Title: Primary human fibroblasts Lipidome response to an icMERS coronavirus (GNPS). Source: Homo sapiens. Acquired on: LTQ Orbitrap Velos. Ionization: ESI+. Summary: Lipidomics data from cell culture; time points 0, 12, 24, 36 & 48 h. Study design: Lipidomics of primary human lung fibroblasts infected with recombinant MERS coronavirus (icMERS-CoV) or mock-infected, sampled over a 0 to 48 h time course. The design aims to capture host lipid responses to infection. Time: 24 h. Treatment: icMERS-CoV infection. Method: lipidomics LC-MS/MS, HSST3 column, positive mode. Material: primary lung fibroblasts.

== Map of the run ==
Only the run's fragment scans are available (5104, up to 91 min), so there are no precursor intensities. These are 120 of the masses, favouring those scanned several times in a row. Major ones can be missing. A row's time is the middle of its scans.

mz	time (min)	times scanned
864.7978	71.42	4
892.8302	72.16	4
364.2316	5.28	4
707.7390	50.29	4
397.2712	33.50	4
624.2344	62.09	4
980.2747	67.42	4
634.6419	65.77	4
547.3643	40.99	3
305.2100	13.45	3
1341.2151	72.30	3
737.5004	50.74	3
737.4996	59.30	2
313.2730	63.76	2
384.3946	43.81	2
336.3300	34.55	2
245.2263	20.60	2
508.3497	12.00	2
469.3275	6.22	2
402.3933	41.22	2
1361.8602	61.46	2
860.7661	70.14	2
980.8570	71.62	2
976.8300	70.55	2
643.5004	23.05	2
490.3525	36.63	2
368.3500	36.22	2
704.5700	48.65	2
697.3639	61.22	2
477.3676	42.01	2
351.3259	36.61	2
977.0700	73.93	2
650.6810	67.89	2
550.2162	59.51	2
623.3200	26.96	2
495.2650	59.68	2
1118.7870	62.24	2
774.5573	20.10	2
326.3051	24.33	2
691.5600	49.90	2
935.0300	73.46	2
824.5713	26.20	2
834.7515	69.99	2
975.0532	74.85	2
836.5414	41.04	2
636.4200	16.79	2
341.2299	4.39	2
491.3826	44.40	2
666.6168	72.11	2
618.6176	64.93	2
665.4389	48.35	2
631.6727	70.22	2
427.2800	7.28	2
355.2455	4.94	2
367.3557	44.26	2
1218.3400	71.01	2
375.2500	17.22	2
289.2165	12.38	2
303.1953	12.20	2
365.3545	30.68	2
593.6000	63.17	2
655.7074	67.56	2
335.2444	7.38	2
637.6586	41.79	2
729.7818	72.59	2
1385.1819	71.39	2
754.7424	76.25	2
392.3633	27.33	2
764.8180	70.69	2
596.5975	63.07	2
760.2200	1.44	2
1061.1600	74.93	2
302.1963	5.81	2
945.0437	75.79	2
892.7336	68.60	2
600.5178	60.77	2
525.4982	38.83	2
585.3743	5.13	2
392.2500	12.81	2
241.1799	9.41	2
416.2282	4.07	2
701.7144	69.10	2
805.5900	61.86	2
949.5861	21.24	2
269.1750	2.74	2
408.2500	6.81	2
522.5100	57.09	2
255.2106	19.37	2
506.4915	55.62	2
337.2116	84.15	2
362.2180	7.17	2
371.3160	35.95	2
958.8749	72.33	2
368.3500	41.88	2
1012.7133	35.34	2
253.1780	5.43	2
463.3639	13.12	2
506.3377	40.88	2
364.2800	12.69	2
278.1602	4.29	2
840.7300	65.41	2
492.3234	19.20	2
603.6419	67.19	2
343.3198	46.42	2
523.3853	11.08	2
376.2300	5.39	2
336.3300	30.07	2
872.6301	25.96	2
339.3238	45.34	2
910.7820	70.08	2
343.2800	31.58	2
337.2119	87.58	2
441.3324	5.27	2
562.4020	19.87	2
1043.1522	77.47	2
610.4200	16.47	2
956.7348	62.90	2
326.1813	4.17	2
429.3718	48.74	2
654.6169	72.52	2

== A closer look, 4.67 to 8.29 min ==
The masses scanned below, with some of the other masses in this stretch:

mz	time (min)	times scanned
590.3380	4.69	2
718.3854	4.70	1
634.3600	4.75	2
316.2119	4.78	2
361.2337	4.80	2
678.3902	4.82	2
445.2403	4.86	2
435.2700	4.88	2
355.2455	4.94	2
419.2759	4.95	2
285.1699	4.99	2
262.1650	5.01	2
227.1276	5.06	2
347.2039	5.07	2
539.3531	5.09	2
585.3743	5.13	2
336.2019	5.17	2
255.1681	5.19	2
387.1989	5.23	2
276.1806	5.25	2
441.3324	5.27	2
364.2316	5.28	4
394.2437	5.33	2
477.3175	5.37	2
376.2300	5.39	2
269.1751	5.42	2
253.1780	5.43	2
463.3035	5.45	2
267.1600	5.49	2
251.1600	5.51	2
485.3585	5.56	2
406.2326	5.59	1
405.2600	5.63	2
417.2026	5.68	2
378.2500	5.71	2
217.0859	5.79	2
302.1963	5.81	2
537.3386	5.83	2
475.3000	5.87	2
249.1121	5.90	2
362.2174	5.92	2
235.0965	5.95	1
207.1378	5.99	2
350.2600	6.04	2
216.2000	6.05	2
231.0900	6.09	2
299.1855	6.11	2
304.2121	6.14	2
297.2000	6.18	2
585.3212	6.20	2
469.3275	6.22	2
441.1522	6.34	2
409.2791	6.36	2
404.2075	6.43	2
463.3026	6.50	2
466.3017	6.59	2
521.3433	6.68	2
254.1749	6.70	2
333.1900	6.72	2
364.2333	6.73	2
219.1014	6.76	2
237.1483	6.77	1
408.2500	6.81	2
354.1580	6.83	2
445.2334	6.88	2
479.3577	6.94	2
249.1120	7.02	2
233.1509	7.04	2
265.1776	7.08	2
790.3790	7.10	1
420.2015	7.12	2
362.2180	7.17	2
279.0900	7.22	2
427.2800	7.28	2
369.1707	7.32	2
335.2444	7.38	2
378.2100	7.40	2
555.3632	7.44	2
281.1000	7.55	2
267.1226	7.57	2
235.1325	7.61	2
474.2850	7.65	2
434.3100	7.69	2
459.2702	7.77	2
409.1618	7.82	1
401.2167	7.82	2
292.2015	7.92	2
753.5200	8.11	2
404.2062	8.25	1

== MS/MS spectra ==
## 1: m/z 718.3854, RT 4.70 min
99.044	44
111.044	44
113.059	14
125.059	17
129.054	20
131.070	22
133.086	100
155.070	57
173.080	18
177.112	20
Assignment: C31H60NO17+; most likely C31H56O17 as [M+NH4]+. No structure assigned. Estimated probability 0.83.
Peaks: 177.112 C8H17O4+; 173.080 C8H13O4+; 155.070 C8H11O3+; 133.086 C6H13O3+; 131.070 C6H11O3+; 129.054 C6H9O3+; 125.059 C7H9O2+; 113.059 C6H9O2+; 111.044 C6H7O2+; 99.044 C5H7O2+

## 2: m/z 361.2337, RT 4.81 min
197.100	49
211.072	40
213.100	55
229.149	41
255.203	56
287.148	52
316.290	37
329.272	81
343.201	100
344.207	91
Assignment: Precursor loses NH3 to 344.207.

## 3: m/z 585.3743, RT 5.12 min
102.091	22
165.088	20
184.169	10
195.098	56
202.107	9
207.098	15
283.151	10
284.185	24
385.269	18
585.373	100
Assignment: Tentative composition C30H53N2O9+. Estimated probability 0.59.
Peaks: 585.373 C30H53N2O9+ (precursor); 385.269 C20H37N2O5+; 284.185 C15H26NO4+; 283.151 C10H23N2O7+; 207.098 C7H15N2O5+; 202.107 C9H16NO4+; 195.098 C6H15N2O5+; 184.169 C11H22NO+; 165.088 C5H13N2O4+; 102.091 C5H12NO+

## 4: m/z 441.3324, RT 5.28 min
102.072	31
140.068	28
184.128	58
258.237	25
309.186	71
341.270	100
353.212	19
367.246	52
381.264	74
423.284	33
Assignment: Tentative composition C24H45N2O5+. This scan alone may not settle the call.

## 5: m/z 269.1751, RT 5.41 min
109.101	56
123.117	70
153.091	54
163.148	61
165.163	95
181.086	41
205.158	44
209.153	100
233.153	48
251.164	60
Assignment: Ion formula C15H25O4+; adduct and structure open. Estimated probability 0.99.
Peaks: 251.164 C15H23O3+ (loss of H2O); 233.153 C15H21O2+ (loss of 2 H2O); 209.153 C13H21O2+ (loss of C2H4O2); 205.158 C14H21O+ (loss of CH2O2 + H2O); 181.086 C10H13O3+ (loss of C5H12O); 165.163 C12H21+; 163.148 C12H19+; 153.091 C9H13O2+; 123.117 C9H15+; 109.101 C8H13+

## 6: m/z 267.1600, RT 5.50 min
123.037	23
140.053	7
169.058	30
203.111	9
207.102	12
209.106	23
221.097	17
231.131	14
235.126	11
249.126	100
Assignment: Ion formula C15H23O4+; adduct and structure open. This scan alone may not settle the call. Much of the strong signal is not assigned to this ion.

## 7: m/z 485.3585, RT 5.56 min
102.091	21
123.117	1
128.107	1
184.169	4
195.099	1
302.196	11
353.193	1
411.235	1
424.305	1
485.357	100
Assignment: C26H49N2O6+; most likely C26H48N2O6 as [M+H]+. No structure assigned. Estimated probability 0.95.
Peaks: 485.357 C26H49N2O6+ (precursor); 302.196 C15H28NO5+; 195.099 C6H15N2O5+; 184.169 C11H22NO+; 128.107 C7H14NO+; 123.117 C9H15+; 102.091 C5H12NO+
Structure candidates for C26H48N2O6 [M+H]+, most likely first: 0.49 CC1(C)CC(OC(=O)CCC(=O)OC2CC(C)(C)N(CCO)C(C)(C)C2)CC(C)(C)N1CCO; 0.08 CCON1C(C)(C)CC(OC(=O)CCC(=O)OC2CC(C)(C)N(OCC)C(C)(C)C2)CC1(C)C; 0.43 other

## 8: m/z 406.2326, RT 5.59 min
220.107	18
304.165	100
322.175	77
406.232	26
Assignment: Candidate ion formulas, none certain: C21H32N3O5+ 0.57. If right, neutral C21H31N3O5, [M+H]+. Under C21H32N3O5+: fragments: 322.175 C16H24N3O4+, 304.165 C16H22N3O3+, 220.107 C11H14N3O2+.

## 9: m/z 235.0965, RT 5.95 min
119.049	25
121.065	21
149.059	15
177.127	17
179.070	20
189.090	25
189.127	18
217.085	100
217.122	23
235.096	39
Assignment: C13H15O4+; most likely C13H14O4 as [M+H]+. No structure assigned. Estimated probability 0.95.
Peaks: 235.096 C13H15O4+ (precursor); 217.085 C13H13O3+ (loss of H2O); 189.090 C12H13O2+ (loss of CH2O2); 179.070 C10H11O3+ (loss of C3H4O); 149.059 C9H9O2+ (loss of C4H6O2); 121.065 C8H9O+; 119.049 C8H7O+

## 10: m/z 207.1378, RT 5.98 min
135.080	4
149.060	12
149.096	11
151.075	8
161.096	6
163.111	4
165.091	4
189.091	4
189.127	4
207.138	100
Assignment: Ion formula C13H19O2+; adduct and structure open. Estimated probability 1.00.
Peaks: 207.138 C13H19O2+ (precursor); 189.127 C13H17O+ (loss of H2O); 165.091 C10H13O2+ (loss of C3H6); 163.111 C11H15O+ (loss of C2H4O); 161.096 C11H13O+ (loss of C2H6O); 151.075 C9H11O2+ (loss of C4H8); 149.096 C10H13O+ (loss of C3H6O); 149.060 C9H9O2+ (loss of C4H10); 135.080 C9H11O+ (loss of C4H8O)

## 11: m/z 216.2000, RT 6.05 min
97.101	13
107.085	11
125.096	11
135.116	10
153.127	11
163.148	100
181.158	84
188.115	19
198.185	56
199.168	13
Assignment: No annotation.

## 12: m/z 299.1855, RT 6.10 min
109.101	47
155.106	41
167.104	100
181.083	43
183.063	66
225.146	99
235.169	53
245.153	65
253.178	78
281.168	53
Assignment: Precursor loses CH2O2 to 253.178, 3 H2O to 245.153, CH2O2 + H2O to 235.169. Low-mass fragments fit 109.101 C8H13+.

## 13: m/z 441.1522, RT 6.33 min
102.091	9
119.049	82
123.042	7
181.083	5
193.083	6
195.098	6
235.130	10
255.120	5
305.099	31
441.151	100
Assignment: C22H26NaO8+; most likely C22H26O8 as [M+Na]+. No structure assigned. Estimated probability 0.92. Likely class: Benzene and substituted derivatives.
Peaks: 441.151 C22H26NaO8+ (precursor); 255.120 C11H20NaO5+; 235.130 C12H20NaO3+; 195.098 C9H16NaO3+; 193.083 C9H14NaO3+; 181.083 C8H14NaO3+; 123.042 C5H8NaO2+; 119.049 C8H7O+
Structure candidates for C22H26O8 [M+Na]+, most likely first: 0.13 Cc1ccc(C(=O)OCC(O)C(O)C(O)C(O)COC(=O)c2ccc(C)cc2)cc1 (in silico); 0.03 O=C(Cc1ccccc1)OCC(O)C(O)C(O)C(O)COC(=O)Cc1ccccc1; 0.84 other

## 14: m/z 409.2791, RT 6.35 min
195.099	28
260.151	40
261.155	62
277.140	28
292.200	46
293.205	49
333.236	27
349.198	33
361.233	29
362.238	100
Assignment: No annotation.

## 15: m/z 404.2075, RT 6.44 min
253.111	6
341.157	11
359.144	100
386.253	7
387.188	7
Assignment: Ion formula C22H30NO6+; adduct and structure open. This scan alone may not settle the call. Much of the strong signal is not assigned to this ion.

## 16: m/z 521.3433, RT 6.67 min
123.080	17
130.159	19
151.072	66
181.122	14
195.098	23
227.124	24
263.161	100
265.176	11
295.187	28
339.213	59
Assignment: Low-mass fragments fit 130.159 C8H20N+. Candidate ion formulas, none certain: C25H49N2O9+ 0.10.

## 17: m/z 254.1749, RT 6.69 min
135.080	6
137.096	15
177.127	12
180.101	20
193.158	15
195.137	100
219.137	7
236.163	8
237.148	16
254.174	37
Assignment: Ion formula C14H24NO3+; adduct and structure open. Estimated probability 0.99.
Peaks: 254.174 C14H24NO3+ (precursor); 237.148 C14H21O3+ (loss of NH3); 236.163 C14H22NO2+ (loss of H2O); 219.137 C14H19O2+ (loss of H2O + NH3); 195.137 C12H19O2+ (loss of C2H5NO); 193.158 C13H21O+ (loss of CH3NO2); 180.101 C10H14NO2+ (loss of C4H10O); 177.127 C12H17O+ (loss of C2H7NO2); 137.096 C9H13O+; 135.080 C9H11O+
Structure candidates for C14H23NO3 [M+H]+, most likely first: 0.07 2-(2,4-ditert-butyl-5-oxofuran-2-yl)acetamide, CC(C)(C)C1=CC(CC(N)=O)(C(C)(C)C)OC1=O; 0.04 CC(C)C1C(=O)NC(=O)CC12CCOC(C)(C)C2; 0.03 CCCC1C(=O)NC(=O)CC12CCOC(C)(C)C2; 0.86 other

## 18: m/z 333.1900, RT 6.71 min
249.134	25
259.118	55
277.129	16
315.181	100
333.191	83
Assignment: C17H25N4O3+; most likely C17H24N4O3 as [M+H]+. No structure assigned. Estimated probability 0.99.
Peaks: 333.191 C17H25N4O3+ (precursor); 315.181 C17H23N4O2+ (loss of H2O); 277.129 C13H17N4O3+ (loss of C4H8); 259.118 C13H15N4O2+ (loss of C4H10O); 249.134 C12H17N4O2+ (loss of C5H8O)
Structure candidates for C17H24N4O3 [M+H]+, most likely first: 0.13 CN(C)c1cc2c(cc1NC(=O)C(C)(C)C)n(C)c(=O)c(=O)n2C; 0.07 CC(C)c1cnc2c(c1NC(=O)C(C)(C)C)c(=O)n(C)c(=O)n2C; 0.05 CCCc1cnc2c(c1NC(=O)C(C)(C)C)c(=O)n(C)c(=O)n2C; 0.75 other

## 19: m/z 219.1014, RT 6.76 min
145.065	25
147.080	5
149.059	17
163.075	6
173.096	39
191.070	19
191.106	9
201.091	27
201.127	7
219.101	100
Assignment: Ion formula C13H15O3+; adduct and structure open. Estimated probability 1.00.
Peaks: 219.101 C13H15O3+ (precursor); 201.091 C13H13O2+ (loss of H2O); 191.106 C12H15O2+ (loss of CO); 191.070 C11H11O3+ (loss of C2H4); 173.096 C12H13O+ (loss of CH2O2); 163.075 C10H11O2+ (loss of C3H4O); 149.059 C9H9O2+ (loss of C4H6O); 147.080 C10H11O+ (loss of C3H4O2); 145.065 C10H9O+ (loss of C3H6O2)

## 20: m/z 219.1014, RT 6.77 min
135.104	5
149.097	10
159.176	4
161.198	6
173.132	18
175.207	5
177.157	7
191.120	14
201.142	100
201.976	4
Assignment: Ion formula C13H15O3+; adduct and structure open. This scan alone may not settle the call. Much of the strong signal is not assigned to this ion.

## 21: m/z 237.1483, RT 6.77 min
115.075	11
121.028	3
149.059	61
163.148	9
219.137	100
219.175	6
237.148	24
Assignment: Ion formula C14H21O3+; adduct and structure open. Estimated probability 1.00. Likely class: Organooxygen compounds.
Peaks: 237.148 C14H21O3+ (precursor); 219.137 C14H19O2+ (loss of H2O); 163.148 C12H19+ (loss of C2H2O3); 149.059 C9H9O2+ (loss of C5H12O); 115.075 C6H11O2+

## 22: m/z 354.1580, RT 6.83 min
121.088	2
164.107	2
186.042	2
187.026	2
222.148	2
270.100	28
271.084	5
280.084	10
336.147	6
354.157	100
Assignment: Tentative composition C17H25ClN3O3+. Estimated probability 0.65.
Peaks: 354.157 C17H25ClN3O3+ (precursor); 336.147 C17H23ClN3O2+ (loss of H2O); 280.084 C13H15ClN3O2+ (loss of C4H10O); 271.084 C12H16ClN2O3+ (loss of C5H9N); 270.100 C12H17ClN3O2+ (loss of C5H8O); 222.148 C13H20NO2+; 187.026 C7H8ClN2O2+; 186.042 C7H9ClN3O+; 164.107 C10H14NO+

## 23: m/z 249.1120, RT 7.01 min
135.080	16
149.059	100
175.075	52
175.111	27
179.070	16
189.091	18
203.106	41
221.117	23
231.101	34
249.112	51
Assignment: C14H17O4+; most likely C14H16O4 as [M+H]+. No structure assigned. Estimated probability 0.72.
Peaks: 249.112 C14H17O4+ (precursor); 231.101 C14H15O3+ (loss of H2O); 221.117 C13H17O3+ (loss of CO); 203.106 C13H15O2+ (loss of CH2O2); 189.091 C12H13O2+ (loss of C2H4O2); 179.070 C10H11O3+ (loss of C4H6O); 175.111 C12H15O+ (loss of C2H2O3); 175.075 C11H11O2+ (loss of C3H6O2); 149.059 C9H9O2+; 135.080 C9H11O+

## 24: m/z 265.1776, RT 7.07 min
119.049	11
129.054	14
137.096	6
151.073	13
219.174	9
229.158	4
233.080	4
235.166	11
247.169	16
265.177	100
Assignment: Ion formula C16H25O3+; adduct and structure open. Estimated probability 1.00.
Peaks: 265.177 C16H25O3+ (precursor); 247.169 C16H23O2+ (loss of H2O); 229.158 C16H21O+ (loss of 2 H2O); 219.174 C15H23O+ (loss of CH2O2); 137.096 C9H13O+; 129.054 C6H9O3+; 119.049 C8H7O+

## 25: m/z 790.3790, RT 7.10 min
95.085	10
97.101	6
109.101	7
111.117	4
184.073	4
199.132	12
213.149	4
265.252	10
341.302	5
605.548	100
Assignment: Low-mass fragments fit 109.101 C8H13+, 97.101 C7H13+, 95.085 C7H11+.

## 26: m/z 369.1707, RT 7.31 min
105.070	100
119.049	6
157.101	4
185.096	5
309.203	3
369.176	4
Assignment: Ion formula C22H25O5+; adduct and structure open. Estimated probability 0.94.
Peaks: 185.096 C13H13O+; 119.049 C8H7O+; 105.070 C8H9+

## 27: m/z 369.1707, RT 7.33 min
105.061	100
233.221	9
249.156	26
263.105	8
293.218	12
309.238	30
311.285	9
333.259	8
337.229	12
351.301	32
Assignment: Ion formula C22H25O5+; adduct and structure open. This scan alone may not settle the call. Much of the strong signal is not assigned to this ion.

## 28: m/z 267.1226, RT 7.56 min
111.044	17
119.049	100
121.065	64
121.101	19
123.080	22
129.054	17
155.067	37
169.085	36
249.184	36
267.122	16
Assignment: Tentative composition C14H19O5+. Estimated probability 0.59.
Peaks: 267.122 C14H19O5+ (precursor); 169.085 C9H13O3+ (loss of C5H6O2); 129.054 C6H9O3+; 123.080 C8H11O+; 121.101 C9H13+; 121.065 C8H9O+; 119.049 C8H7O+; 111.044 C6H7O2+

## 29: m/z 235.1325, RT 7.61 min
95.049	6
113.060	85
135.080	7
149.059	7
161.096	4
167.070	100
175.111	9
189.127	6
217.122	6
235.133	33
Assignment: Ion formula C14H19O3+; adduct and structure open. Estimated probability 0.99.
Peaks: 235.133 C14H19O3+ (precursor); 217.122 C14H17O2+ (loss of H2O); 189.127 C13H17O+ (loss of CH2O2); 175.111 C12H15O+ (loss of C2H4O2); 167.070 C9H11O3+ (loss of C5H8); 161.096 C11H13O+ (loss of C3H6O2); 149.059 C9H9O2+ (loss of C5H10O); 135.080 C9H11O+; 113.060 C6H9O2+; 95.049 C6H7O+

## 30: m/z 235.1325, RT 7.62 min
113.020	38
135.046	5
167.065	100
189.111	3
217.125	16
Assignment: Ion formula C14H19O3+; adduct and structure open. This scan alone may not settle the call. Much of the strong signal is not assigned to this ion.

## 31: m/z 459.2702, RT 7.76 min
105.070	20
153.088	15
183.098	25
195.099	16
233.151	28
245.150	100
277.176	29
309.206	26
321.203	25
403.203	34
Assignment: Ion formula C22H39N2O8+; adduct and structure open. This ion alone may not settle the call. Estimated probability 0.91.
Peaks: 309.206 C18H29O4+; 277.176 C12H25N2O5+; 245.150 C11H21N2O4+; 233.151 C10H21N2O4+; 195.099 C6H15N2O5+; 183.098 C5H15N2O5+; 153.088 C4H13N2O4+; 105.070 C8H9+

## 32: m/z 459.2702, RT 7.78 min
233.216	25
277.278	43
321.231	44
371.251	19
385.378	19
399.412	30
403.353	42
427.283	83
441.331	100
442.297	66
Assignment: Ion formula C22H39N2O8+; adduct and structure open. This ion alone may not settle the call.

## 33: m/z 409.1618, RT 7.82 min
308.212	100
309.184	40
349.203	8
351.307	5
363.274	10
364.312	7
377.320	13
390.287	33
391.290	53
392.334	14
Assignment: Tentative composition C22H26NaO6+. This ion alone may not settle the call.

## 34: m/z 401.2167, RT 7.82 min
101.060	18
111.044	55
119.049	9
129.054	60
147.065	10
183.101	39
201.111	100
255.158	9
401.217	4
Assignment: Ion formula C20H33O8+; adduct and structure open. Estimated probability 1.00. Likely class: Carboxylic acids and derivatives.
Peaks: 401.217 C20H33O8+ (precursor); 255.158 C14H23O4+; 201.111 C10H17O4+; 183.101 C10H15O3+; 147.065 C6H11O4+; 129.054 C6H9O3+; 119.049 C8H7O+; 111.044 C6H7O2+; 101.060 C5H9O2+

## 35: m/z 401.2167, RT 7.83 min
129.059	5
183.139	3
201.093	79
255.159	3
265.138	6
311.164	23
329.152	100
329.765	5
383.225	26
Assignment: Ion formula C20H33O8+; adduct and structure open. This scan alone may not settle the call. Much of the strong signal is not assigned to this ion.

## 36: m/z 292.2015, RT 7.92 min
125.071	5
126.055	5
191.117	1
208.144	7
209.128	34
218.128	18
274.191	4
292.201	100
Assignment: C16H26N3O2+; most likely C16H25N3O2 as [M+H]+. No structure assigned. Estimated probability 0.98. Likely class: Organonitrogen compounds.
Peaks: 292.201 C16H26N3O2+ (precursor); 274.191 C16H24N3O+ (loss of H2O); 218.128 C12H16N3O+ (loss of C4H10O); 209.128 C11H17N2O2+ (loss of C5H9N); 208.144 C11H18N3O+ (loss of C5H8O); 191.117 C11H15N2O+; 126.055 C6H8NO2+; 125.071 C6H9N2O+

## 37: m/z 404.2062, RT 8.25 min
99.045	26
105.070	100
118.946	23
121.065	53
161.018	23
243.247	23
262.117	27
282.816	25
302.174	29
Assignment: Ion formula C22H30NO6+; adduct and structure open. This scan alone may not settle the call. Estimated probability 0.91.
Peaks: 302.174 C18H24NO3+; 121.065 C8H9O+; 105.070 C8H9+; 99.045 C5H7O2+

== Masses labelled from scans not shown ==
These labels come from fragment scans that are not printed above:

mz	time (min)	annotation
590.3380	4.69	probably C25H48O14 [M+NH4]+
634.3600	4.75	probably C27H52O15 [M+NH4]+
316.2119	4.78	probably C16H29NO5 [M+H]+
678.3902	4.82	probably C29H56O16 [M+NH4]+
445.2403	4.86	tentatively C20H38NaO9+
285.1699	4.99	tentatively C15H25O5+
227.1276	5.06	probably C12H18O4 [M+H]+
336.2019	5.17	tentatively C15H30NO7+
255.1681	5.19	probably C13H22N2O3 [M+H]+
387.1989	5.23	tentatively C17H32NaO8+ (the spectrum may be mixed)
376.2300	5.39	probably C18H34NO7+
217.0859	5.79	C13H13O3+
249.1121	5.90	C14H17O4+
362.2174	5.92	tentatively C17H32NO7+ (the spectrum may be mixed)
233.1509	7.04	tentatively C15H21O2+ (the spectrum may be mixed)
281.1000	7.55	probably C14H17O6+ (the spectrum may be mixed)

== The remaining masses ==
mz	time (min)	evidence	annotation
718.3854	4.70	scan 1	probably C31H56O17 [M+NH4]+
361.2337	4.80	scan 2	unassigned
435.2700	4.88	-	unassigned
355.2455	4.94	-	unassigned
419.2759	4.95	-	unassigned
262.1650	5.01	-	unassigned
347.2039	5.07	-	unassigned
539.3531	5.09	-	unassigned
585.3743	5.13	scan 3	tentatively C30H53N2O9+
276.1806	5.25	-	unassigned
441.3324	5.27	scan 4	tentatively C24H45N2O5+
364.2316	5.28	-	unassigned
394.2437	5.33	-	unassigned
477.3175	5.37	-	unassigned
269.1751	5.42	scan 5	C15H25O4+
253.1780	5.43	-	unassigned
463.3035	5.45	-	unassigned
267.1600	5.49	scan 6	probably C15H23O4+ (the spectrum may be mixed)
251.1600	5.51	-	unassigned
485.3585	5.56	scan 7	probably C26H48N2O6 [M+H]+
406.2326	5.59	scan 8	unassigned
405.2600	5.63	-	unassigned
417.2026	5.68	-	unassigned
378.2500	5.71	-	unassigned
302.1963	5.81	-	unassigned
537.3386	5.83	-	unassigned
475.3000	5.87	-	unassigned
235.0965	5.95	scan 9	probably C13H14O4 [M+H]+
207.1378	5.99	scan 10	C13H19O2+
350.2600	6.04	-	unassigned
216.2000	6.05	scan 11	unassigned
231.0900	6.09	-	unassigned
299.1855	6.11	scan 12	unassigned
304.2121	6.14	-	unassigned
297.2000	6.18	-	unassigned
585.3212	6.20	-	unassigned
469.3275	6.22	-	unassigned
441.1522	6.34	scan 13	probably C22H26O8 [M+Na]+
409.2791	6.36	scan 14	unassigned
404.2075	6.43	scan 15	probably C22H30NO6+ (the spectrum may be mixed)
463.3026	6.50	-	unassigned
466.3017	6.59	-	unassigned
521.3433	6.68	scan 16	unassigned
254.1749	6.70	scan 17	C14H24NO3+
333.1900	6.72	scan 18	probably C17H24N4O3 [M+H]+
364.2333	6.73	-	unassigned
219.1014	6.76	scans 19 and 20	C13H15O3+
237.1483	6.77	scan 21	C14H21O3+
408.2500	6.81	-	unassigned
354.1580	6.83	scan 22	tentatively C17H25ClN3O3+
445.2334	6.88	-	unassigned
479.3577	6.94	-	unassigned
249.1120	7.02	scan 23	probably C14H16O4 [M+H]+
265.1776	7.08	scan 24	C16H25O3+
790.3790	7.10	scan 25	unassigned
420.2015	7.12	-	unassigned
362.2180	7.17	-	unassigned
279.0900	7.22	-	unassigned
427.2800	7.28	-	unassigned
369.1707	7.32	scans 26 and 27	C22H25O5+
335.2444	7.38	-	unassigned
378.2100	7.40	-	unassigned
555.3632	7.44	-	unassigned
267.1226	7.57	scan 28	tentatively C14H19O5+
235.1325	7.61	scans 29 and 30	C14H19O3+
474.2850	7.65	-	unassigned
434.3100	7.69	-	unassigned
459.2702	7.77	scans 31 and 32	probably C22H39N2O8+
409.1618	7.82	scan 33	tentatively C22H26NaO6+
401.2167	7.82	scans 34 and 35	C20H33O8+
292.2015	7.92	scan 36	probably C16H25N3O2 [M+H]+
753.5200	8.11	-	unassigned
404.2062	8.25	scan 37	probably C22H30NO6+